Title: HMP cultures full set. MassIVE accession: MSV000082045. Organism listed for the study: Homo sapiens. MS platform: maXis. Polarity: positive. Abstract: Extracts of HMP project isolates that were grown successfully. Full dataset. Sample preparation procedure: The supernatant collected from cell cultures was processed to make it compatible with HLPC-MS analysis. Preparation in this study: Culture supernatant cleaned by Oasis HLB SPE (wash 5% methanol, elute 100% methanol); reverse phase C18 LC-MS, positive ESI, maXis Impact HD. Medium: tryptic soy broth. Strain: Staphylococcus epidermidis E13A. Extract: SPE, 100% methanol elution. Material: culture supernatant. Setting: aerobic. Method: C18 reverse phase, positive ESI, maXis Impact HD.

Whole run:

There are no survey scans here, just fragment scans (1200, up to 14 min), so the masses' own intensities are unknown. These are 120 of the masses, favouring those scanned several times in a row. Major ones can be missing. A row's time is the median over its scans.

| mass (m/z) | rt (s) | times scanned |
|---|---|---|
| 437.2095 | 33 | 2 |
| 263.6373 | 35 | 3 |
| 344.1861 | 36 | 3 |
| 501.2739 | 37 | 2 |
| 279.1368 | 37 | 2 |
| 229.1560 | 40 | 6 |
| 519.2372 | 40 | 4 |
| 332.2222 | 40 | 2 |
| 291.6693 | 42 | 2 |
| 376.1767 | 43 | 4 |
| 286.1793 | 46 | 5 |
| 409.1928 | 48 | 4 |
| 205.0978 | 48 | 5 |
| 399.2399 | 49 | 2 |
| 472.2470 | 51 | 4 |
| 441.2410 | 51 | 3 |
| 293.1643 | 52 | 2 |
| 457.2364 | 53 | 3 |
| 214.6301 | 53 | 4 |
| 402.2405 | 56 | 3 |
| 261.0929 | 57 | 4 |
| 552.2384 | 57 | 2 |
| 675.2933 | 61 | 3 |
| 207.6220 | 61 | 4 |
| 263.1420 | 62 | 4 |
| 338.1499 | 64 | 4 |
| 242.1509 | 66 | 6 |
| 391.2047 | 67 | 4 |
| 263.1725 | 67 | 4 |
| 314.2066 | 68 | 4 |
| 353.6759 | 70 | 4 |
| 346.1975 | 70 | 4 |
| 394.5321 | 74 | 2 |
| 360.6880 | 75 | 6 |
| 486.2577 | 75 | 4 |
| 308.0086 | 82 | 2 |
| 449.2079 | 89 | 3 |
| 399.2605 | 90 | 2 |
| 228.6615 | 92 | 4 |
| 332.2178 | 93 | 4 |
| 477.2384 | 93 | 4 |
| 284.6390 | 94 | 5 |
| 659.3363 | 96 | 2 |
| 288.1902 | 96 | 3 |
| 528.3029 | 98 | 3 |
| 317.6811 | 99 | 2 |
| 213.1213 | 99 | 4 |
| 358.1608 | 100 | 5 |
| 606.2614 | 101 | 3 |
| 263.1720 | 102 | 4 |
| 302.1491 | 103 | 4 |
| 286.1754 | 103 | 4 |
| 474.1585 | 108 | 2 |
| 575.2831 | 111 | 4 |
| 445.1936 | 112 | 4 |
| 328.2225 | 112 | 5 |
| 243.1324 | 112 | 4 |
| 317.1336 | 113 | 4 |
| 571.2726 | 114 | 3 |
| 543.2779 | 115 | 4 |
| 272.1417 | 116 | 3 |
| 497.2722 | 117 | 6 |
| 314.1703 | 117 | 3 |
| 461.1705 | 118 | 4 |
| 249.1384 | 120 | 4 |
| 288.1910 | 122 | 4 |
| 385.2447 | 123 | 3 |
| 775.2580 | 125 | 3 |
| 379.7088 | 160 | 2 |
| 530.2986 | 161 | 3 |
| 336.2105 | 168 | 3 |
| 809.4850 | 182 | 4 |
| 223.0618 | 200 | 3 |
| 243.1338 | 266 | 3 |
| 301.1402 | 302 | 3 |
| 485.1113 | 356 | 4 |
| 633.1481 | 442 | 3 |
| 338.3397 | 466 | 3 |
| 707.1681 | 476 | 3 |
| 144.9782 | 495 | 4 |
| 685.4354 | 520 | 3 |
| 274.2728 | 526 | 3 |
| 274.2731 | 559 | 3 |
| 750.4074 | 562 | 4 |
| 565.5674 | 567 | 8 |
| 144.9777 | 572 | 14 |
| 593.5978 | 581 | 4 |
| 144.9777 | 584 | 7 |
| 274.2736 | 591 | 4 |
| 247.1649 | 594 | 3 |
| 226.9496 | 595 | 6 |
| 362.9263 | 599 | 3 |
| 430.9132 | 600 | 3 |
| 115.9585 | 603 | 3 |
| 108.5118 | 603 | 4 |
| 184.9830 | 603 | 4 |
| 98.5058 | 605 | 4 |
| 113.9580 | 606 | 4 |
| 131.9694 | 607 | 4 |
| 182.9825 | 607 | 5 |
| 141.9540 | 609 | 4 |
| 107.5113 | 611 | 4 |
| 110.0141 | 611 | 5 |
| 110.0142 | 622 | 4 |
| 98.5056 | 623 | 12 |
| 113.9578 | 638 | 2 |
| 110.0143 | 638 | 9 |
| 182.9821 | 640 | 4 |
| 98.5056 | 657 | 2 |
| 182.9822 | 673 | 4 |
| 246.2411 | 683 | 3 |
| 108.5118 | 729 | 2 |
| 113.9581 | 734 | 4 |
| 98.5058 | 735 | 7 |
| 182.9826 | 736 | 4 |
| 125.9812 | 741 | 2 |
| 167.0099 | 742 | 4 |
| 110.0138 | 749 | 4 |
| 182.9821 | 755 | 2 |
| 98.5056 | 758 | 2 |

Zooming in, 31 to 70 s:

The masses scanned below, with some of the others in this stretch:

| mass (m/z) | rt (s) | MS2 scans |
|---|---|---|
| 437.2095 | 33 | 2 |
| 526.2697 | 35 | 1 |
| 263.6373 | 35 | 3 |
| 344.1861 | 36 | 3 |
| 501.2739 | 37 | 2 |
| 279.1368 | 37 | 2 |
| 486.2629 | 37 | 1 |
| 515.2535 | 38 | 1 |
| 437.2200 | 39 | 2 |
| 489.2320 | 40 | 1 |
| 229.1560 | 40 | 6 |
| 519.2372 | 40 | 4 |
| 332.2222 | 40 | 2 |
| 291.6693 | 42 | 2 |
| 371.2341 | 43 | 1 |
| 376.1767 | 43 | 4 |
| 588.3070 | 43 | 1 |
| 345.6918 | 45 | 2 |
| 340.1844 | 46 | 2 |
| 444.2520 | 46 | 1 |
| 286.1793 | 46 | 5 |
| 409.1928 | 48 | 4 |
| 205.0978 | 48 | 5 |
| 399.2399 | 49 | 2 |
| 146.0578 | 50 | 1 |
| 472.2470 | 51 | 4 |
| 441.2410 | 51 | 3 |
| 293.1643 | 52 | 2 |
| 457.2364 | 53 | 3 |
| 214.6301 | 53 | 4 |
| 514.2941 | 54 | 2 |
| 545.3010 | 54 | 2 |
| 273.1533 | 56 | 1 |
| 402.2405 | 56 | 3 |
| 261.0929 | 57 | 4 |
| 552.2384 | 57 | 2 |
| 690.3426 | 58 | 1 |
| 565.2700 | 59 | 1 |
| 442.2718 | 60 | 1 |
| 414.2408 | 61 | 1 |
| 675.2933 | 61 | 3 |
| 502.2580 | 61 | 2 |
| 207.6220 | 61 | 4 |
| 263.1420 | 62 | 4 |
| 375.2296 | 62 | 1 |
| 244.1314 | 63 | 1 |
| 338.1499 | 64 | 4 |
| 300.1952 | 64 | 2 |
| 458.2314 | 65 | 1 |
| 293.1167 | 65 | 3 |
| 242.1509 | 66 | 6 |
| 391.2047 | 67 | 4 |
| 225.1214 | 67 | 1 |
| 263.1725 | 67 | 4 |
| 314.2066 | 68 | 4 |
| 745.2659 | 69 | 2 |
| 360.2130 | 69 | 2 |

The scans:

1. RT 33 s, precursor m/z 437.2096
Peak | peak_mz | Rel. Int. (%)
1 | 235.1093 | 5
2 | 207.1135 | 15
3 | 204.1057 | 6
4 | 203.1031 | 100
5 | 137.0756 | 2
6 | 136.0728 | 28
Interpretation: Tentative formulas, best first: C22H33N2O5S+, score 0.10. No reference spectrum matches.

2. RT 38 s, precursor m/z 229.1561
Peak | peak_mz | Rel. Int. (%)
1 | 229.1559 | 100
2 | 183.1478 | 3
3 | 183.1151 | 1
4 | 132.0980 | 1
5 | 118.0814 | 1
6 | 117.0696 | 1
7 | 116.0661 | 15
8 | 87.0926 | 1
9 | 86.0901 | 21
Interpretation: C11H21N2O3+; most likely C11H20N2O3 as [M+H]+. No structure assigned.

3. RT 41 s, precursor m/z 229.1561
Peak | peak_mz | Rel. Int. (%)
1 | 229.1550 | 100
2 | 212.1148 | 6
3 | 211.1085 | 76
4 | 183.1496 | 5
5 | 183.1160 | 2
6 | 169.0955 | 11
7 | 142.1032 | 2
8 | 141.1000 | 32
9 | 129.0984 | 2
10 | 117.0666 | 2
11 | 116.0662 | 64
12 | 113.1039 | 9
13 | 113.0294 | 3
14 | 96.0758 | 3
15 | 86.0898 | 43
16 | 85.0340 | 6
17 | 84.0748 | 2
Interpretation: Ion formula probably C11H21N2O3+. A better scan would help confirm this. Much of the strong signal is not assigned to this ion.

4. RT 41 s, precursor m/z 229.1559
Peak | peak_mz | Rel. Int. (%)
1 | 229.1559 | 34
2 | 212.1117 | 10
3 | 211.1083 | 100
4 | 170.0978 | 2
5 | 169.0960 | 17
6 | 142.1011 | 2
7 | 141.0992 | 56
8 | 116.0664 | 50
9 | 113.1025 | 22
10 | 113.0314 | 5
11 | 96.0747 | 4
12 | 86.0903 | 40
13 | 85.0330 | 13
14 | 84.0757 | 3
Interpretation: Composition C11H21N2O3+; not identified further. A better scan would help confirm this. Much of the strong signal is not assigned to this ion.

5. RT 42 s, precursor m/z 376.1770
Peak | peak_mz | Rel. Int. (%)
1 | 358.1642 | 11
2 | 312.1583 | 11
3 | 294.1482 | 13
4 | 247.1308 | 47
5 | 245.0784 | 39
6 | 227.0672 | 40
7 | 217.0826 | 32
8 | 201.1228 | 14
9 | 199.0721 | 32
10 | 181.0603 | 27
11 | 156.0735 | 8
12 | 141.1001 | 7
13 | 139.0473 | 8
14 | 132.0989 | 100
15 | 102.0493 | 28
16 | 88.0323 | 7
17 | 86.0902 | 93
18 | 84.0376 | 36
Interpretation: Precursor loses H2O to 358.1642, CH2O2 + H2O to 312.1583. No formula scored well. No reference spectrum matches.

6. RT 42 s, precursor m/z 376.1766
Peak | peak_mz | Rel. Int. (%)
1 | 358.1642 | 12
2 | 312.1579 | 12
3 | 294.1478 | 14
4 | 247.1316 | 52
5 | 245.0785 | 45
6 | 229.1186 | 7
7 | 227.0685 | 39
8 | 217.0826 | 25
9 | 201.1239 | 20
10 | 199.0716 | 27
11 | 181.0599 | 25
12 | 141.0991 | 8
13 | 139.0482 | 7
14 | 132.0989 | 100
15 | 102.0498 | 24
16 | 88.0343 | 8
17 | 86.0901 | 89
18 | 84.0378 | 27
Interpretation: Precursor loses H2O to 358.1642, CH2O2 + H2O to 312.1579, C5H7NO3 to 247.1316. No formula scored well. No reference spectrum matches.

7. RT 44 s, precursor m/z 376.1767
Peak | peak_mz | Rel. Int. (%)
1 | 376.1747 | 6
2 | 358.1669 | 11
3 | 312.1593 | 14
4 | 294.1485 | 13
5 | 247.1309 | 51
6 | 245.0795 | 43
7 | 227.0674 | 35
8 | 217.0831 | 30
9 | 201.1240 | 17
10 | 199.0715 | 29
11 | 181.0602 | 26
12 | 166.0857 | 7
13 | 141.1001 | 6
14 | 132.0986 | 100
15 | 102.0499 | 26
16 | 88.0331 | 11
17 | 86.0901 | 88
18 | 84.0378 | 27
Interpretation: Precursor loses H2O to 358.1669, CH2O2 + H2O to 312.1593. No formula scored well. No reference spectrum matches.

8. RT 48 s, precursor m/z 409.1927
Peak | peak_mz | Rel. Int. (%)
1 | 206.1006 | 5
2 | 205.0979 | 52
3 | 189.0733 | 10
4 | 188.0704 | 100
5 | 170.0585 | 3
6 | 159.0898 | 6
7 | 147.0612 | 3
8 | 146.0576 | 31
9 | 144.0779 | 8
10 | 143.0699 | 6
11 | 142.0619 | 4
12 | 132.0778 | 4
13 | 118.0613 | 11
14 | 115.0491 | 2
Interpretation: The ion at 205.0979 would be the monomer if this is a proton-bound dimer. No formula scored well. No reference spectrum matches.

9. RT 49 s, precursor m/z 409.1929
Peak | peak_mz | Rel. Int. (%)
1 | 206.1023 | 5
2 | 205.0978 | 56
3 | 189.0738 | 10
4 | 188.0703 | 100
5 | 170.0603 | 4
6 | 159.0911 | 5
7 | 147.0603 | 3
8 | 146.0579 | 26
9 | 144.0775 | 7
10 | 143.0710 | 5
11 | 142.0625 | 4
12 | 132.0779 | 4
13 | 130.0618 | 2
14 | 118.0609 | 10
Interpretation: The ion at 205.0978 would be the monomer if this is a proton-bound dimer. No formula scored well. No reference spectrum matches.

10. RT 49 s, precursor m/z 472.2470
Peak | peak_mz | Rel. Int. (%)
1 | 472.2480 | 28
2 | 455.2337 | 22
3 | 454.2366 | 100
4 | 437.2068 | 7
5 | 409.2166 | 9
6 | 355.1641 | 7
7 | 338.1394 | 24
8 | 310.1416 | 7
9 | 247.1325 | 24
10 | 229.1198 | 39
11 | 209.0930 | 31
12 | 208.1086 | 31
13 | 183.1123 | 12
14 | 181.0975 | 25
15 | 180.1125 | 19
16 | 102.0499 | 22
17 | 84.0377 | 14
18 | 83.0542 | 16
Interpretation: Precursor loses H2O to 454.2366. Tentative formulas, best first: C22H38N3O6S+, score 0.31. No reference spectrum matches.

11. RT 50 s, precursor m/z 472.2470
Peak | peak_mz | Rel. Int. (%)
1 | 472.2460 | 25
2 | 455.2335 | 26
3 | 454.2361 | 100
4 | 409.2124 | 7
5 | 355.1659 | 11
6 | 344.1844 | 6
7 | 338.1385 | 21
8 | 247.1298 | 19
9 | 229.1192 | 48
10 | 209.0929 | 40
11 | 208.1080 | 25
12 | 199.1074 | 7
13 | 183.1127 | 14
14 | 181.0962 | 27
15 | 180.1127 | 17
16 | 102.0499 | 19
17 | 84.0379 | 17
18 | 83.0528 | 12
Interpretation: Precursor loses H2O to 454.2361. Tentative formulas, best first: C22H38N3O6S+, score 0.32. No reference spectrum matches.

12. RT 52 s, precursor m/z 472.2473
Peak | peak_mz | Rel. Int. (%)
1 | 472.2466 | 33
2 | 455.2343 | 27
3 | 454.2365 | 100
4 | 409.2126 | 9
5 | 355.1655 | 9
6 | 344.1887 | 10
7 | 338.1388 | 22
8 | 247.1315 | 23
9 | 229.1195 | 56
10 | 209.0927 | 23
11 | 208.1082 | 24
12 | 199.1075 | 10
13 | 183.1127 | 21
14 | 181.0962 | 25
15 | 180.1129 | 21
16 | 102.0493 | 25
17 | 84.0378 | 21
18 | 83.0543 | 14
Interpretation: Precursor loses H2O to 454.2365. Tentative formulas, best first: C22H38N3O6S+, score 0.39. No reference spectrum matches.

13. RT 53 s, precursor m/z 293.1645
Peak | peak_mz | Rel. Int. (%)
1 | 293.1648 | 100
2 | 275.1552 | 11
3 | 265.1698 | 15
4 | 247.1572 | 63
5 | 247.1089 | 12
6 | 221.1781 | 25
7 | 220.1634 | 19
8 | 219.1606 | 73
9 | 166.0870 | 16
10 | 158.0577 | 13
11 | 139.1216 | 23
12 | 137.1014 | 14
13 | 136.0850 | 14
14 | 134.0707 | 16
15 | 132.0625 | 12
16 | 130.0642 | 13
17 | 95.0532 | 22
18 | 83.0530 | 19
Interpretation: Precursor loses CO to 265.1698, CH2O2 to 247.1572. No formula scored well. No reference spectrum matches.

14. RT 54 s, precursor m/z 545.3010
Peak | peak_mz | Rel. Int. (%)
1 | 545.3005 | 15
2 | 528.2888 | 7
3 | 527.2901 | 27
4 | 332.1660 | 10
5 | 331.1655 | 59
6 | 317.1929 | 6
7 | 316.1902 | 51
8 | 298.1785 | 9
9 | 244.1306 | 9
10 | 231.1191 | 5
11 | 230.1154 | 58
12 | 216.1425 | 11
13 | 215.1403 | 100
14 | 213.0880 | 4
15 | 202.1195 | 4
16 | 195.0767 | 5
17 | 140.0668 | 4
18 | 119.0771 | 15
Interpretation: Precursor loses H2O to 527.2901. Tentative formulas, best first: C25H45N4O7S+, score 0.15. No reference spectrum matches.

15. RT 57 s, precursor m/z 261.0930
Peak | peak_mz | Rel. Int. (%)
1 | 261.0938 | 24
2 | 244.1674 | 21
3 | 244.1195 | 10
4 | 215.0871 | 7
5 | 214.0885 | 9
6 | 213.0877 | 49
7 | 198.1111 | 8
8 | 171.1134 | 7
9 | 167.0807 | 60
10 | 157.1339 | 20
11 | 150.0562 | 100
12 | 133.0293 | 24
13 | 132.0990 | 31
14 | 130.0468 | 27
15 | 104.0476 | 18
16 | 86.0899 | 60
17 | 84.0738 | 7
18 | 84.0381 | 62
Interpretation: Precursor loses CH4S to 213.0877. No formula scored well. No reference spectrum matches.

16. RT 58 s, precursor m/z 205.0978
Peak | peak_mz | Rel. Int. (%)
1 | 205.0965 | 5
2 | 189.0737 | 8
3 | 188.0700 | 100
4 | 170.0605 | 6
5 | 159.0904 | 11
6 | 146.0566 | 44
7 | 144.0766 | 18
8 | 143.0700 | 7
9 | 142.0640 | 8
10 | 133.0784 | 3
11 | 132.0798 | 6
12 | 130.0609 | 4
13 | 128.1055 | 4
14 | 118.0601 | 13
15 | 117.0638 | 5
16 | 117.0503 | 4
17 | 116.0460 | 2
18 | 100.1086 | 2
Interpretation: [M+H]+ of C11H12N2O2, probably Tryptophan, NC(Cc1c[nH]c2ccccc12)C(=O)O. Likely class: Indoles and derivatives. A better scan would help confirm this.
Chance of each structure for C11H12N2O2 [M+H]+: 0.87 Tryptophan, NC(Cc1c[nH]c2ccccc12)C(=O)O; 0.13 something else
Assigned peaks: 132.0798: C9H10N+ (loss of C2H3NO2); 142.0640: C10H8N+ (loss of CH5NO2); 159.0904: C10H11N2+ tryptophan immonium; 170.0605: C11H8NO+ (loss of H2O + NH3); 188.0700: C11H10NO2+ (loss of NH3); 205.0965: C11H13N2O2+ (precursor)

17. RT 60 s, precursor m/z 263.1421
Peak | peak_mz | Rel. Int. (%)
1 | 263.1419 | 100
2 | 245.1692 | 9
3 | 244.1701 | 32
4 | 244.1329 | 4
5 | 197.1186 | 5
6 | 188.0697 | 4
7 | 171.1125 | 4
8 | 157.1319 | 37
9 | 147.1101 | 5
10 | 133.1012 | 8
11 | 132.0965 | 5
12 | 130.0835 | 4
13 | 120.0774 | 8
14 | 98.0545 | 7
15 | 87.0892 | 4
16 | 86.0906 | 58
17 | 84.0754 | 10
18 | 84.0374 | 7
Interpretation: Ion formula probably C11H23N2O3S+. A better scan would help confirm this.

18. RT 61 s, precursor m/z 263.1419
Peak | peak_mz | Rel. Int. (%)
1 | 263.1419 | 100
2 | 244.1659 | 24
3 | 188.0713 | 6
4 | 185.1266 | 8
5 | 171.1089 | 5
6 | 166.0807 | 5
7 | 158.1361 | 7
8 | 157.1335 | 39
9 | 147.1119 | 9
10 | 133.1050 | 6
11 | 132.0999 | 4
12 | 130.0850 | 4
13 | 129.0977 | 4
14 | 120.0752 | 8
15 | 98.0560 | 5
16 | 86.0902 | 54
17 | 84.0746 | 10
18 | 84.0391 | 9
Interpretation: Ion formula probably C11H23N2O3S+. A better scan would help confirm this.

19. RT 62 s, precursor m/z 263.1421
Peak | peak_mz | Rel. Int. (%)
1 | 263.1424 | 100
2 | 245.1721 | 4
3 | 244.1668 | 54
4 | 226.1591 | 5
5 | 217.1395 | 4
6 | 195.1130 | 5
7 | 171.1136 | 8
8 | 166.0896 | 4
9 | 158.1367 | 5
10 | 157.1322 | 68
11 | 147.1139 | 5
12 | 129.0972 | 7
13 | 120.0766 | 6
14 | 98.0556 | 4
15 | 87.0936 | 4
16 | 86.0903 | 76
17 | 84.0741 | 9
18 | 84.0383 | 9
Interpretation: Ion formula probably C11H23N2O3S+. A better scan would help confirm this.

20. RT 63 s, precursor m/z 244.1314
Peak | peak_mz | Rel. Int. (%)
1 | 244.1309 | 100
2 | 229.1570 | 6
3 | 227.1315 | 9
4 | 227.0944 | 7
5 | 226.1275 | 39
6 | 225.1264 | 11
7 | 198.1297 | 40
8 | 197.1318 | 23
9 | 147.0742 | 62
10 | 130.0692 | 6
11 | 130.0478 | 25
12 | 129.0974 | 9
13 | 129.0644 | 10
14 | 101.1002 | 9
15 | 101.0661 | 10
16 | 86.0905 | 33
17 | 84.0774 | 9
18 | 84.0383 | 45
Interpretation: Ion formula probably C15H18NO2+. Possibly formed in the source. Much of the strong signal is not assigned to this ion.

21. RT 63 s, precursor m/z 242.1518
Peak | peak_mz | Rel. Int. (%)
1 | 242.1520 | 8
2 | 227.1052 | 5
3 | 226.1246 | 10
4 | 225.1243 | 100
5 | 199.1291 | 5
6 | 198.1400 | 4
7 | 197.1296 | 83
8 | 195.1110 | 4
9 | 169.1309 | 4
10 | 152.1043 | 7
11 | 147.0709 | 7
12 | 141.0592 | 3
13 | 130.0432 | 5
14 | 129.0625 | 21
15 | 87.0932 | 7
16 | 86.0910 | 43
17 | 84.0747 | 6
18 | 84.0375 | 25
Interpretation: Ion formula probably C11H20N3O3+. A better scan would help confirm this.

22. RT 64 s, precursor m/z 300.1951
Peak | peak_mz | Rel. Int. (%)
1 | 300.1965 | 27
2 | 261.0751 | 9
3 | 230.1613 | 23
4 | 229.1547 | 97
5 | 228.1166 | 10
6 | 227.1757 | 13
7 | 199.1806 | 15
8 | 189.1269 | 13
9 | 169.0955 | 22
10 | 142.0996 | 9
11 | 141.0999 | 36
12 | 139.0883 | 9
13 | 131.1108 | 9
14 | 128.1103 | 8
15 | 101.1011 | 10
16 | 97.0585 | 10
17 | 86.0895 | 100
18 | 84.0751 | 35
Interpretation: No formula scored well. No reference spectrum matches.

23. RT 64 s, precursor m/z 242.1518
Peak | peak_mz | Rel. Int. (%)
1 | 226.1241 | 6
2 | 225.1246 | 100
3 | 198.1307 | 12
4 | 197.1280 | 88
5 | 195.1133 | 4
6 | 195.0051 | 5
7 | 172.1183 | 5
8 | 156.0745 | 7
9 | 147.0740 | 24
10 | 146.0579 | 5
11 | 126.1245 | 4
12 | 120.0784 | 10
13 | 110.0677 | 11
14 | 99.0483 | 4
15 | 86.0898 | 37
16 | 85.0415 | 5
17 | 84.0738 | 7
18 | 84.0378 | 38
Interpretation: Ion formula probably C11H20N3O3+. A better scan would help confirm this.

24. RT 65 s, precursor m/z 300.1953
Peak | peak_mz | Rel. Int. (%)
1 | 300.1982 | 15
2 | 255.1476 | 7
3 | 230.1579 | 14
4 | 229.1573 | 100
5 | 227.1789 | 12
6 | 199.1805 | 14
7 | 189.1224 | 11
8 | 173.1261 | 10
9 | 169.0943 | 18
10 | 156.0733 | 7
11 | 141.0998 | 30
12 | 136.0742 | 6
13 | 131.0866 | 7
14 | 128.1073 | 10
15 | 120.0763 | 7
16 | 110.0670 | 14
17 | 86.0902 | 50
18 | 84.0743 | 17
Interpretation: Ion formula probably C19H26NO2+. Much of the strong signal is not assigned to this ion.

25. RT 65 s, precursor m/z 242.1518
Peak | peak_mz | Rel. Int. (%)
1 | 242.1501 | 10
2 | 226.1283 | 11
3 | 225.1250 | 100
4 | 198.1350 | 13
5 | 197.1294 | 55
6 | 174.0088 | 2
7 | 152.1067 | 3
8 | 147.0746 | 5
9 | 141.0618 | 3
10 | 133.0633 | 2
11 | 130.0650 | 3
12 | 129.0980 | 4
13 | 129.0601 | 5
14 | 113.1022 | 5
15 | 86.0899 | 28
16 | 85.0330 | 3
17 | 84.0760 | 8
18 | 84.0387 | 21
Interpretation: Ion formula probably C11H20N3O3+. A better scan would help confirm this.

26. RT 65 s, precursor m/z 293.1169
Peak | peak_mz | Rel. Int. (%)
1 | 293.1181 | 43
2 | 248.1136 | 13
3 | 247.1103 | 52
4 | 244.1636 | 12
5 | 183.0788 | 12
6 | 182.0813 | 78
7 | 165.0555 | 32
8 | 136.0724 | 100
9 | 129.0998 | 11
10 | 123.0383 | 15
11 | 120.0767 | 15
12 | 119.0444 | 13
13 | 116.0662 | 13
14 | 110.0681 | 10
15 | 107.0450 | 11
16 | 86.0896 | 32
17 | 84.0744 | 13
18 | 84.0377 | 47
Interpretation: Precursor loses CH2O2 to 247.1103. Tentative formulas, best first: C11H21N2O5S+, score 0.12. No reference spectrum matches.

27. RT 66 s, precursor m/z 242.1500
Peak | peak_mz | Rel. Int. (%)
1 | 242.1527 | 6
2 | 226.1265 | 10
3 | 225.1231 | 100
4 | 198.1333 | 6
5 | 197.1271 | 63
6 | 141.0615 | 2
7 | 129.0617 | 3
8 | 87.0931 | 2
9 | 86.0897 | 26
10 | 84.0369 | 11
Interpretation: Tentatively CC(C)CC1NC(=O)C(CCC(N)=O)NC1=O or a related isomer (C11H19N3O3, [M+H]+). A better scan would help confirm this.
Assigned peaks: 197.1271: C10H17N2O2+ (loss of CH3NO); 225.1231: C11H17N2O3+ (loss of NH3)

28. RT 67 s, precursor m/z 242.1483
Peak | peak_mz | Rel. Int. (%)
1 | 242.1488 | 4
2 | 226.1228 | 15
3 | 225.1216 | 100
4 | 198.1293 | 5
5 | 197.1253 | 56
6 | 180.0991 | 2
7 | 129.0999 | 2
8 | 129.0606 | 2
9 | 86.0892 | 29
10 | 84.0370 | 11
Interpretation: C11H20N3O3+; most likely C11H19N3O3 as [M+H]+. No structure assigned. Much of the strong signal is not assigned to this ion.

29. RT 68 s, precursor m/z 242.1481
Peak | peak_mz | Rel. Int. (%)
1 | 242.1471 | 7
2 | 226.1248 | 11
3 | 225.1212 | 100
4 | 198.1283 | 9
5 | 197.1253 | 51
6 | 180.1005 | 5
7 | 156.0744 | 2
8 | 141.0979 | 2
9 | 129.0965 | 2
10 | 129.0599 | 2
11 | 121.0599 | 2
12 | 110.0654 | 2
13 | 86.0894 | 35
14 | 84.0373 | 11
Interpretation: C11H20N3O3+; most likely C11H19N3O3 as [M+H]+. No structure assigned. Much of the strong signal is not assigned to this ion.

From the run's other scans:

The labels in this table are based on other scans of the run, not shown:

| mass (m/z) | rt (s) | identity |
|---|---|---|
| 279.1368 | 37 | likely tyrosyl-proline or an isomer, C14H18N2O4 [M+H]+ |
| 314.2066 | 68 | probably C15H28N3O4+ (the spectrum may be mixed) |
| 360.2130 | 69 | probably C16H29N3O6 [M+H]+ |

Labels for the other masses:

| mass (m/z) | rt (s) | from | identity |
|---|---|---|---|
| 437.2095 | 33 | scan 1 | unassigned |
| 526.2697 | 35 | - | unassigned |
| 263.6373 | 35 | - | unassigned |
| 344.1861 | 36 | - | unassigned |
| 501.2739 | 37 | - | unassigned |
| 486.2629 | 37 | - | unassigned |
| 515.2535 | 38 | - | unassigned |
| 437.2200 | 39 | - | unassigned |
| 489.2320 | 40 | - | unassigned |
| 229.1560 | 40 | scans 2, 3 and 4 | probably C11H20N2O3 [M+H]+ |
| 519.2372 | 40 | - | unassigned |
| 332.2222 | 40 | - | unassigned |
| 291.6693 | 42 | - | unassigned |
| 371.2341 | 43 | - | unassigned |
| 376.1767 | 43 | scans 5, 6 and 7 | unassigned |
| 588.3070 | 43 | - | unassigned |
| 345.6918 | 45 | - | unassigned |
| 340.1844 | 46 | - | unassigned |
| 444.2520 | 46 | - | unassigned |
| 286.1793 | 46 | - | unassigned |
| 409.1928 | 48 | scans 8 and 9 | unassigned |
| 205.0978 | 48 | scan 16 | likely Tryptophan, C11H12N2O2 [M+H]+ |
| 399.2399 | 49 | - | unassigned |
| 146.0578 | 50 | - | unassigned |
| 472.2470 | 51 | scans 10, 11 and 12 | unassigned |
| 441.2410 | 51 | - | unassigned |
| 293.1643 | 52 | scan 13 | unassigned |
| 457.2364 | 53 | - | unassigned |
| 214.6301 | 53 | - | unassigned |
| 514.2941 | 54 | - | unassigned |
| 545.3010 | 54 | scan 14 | unassigned |
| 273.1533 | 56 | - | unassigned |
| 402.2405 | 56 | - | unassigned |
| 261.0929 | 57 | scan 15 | unassigned |
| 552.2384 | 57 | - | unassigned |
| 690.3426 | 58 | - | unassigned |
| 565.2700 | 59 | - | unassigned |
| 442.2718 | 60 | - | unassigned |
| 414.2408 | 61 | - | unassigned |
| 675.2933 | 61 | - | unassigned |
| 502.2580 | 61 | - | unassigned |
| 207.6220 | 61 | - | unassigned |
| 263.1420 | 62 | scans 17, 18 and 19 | tentatively C11H23N2O3S+ |
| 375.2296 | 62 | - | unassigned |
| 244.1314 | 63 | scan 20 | tentatively C15H18NO2+ (the spectrum may be mixed) |
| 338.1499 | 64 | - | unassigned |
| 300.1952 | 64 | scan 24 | tentatively C19H26NO2+ (the spectrum may be mixed) |
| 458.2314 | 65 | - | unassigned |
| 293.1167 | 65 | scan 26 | unassigned |
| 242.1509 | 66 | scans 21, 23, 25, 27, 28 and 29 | tentatively CC(C)CC1NC(=O)C(CCC(N)=O)NC1=O or an isomer, C11H19N3O3 [M+H]+ |
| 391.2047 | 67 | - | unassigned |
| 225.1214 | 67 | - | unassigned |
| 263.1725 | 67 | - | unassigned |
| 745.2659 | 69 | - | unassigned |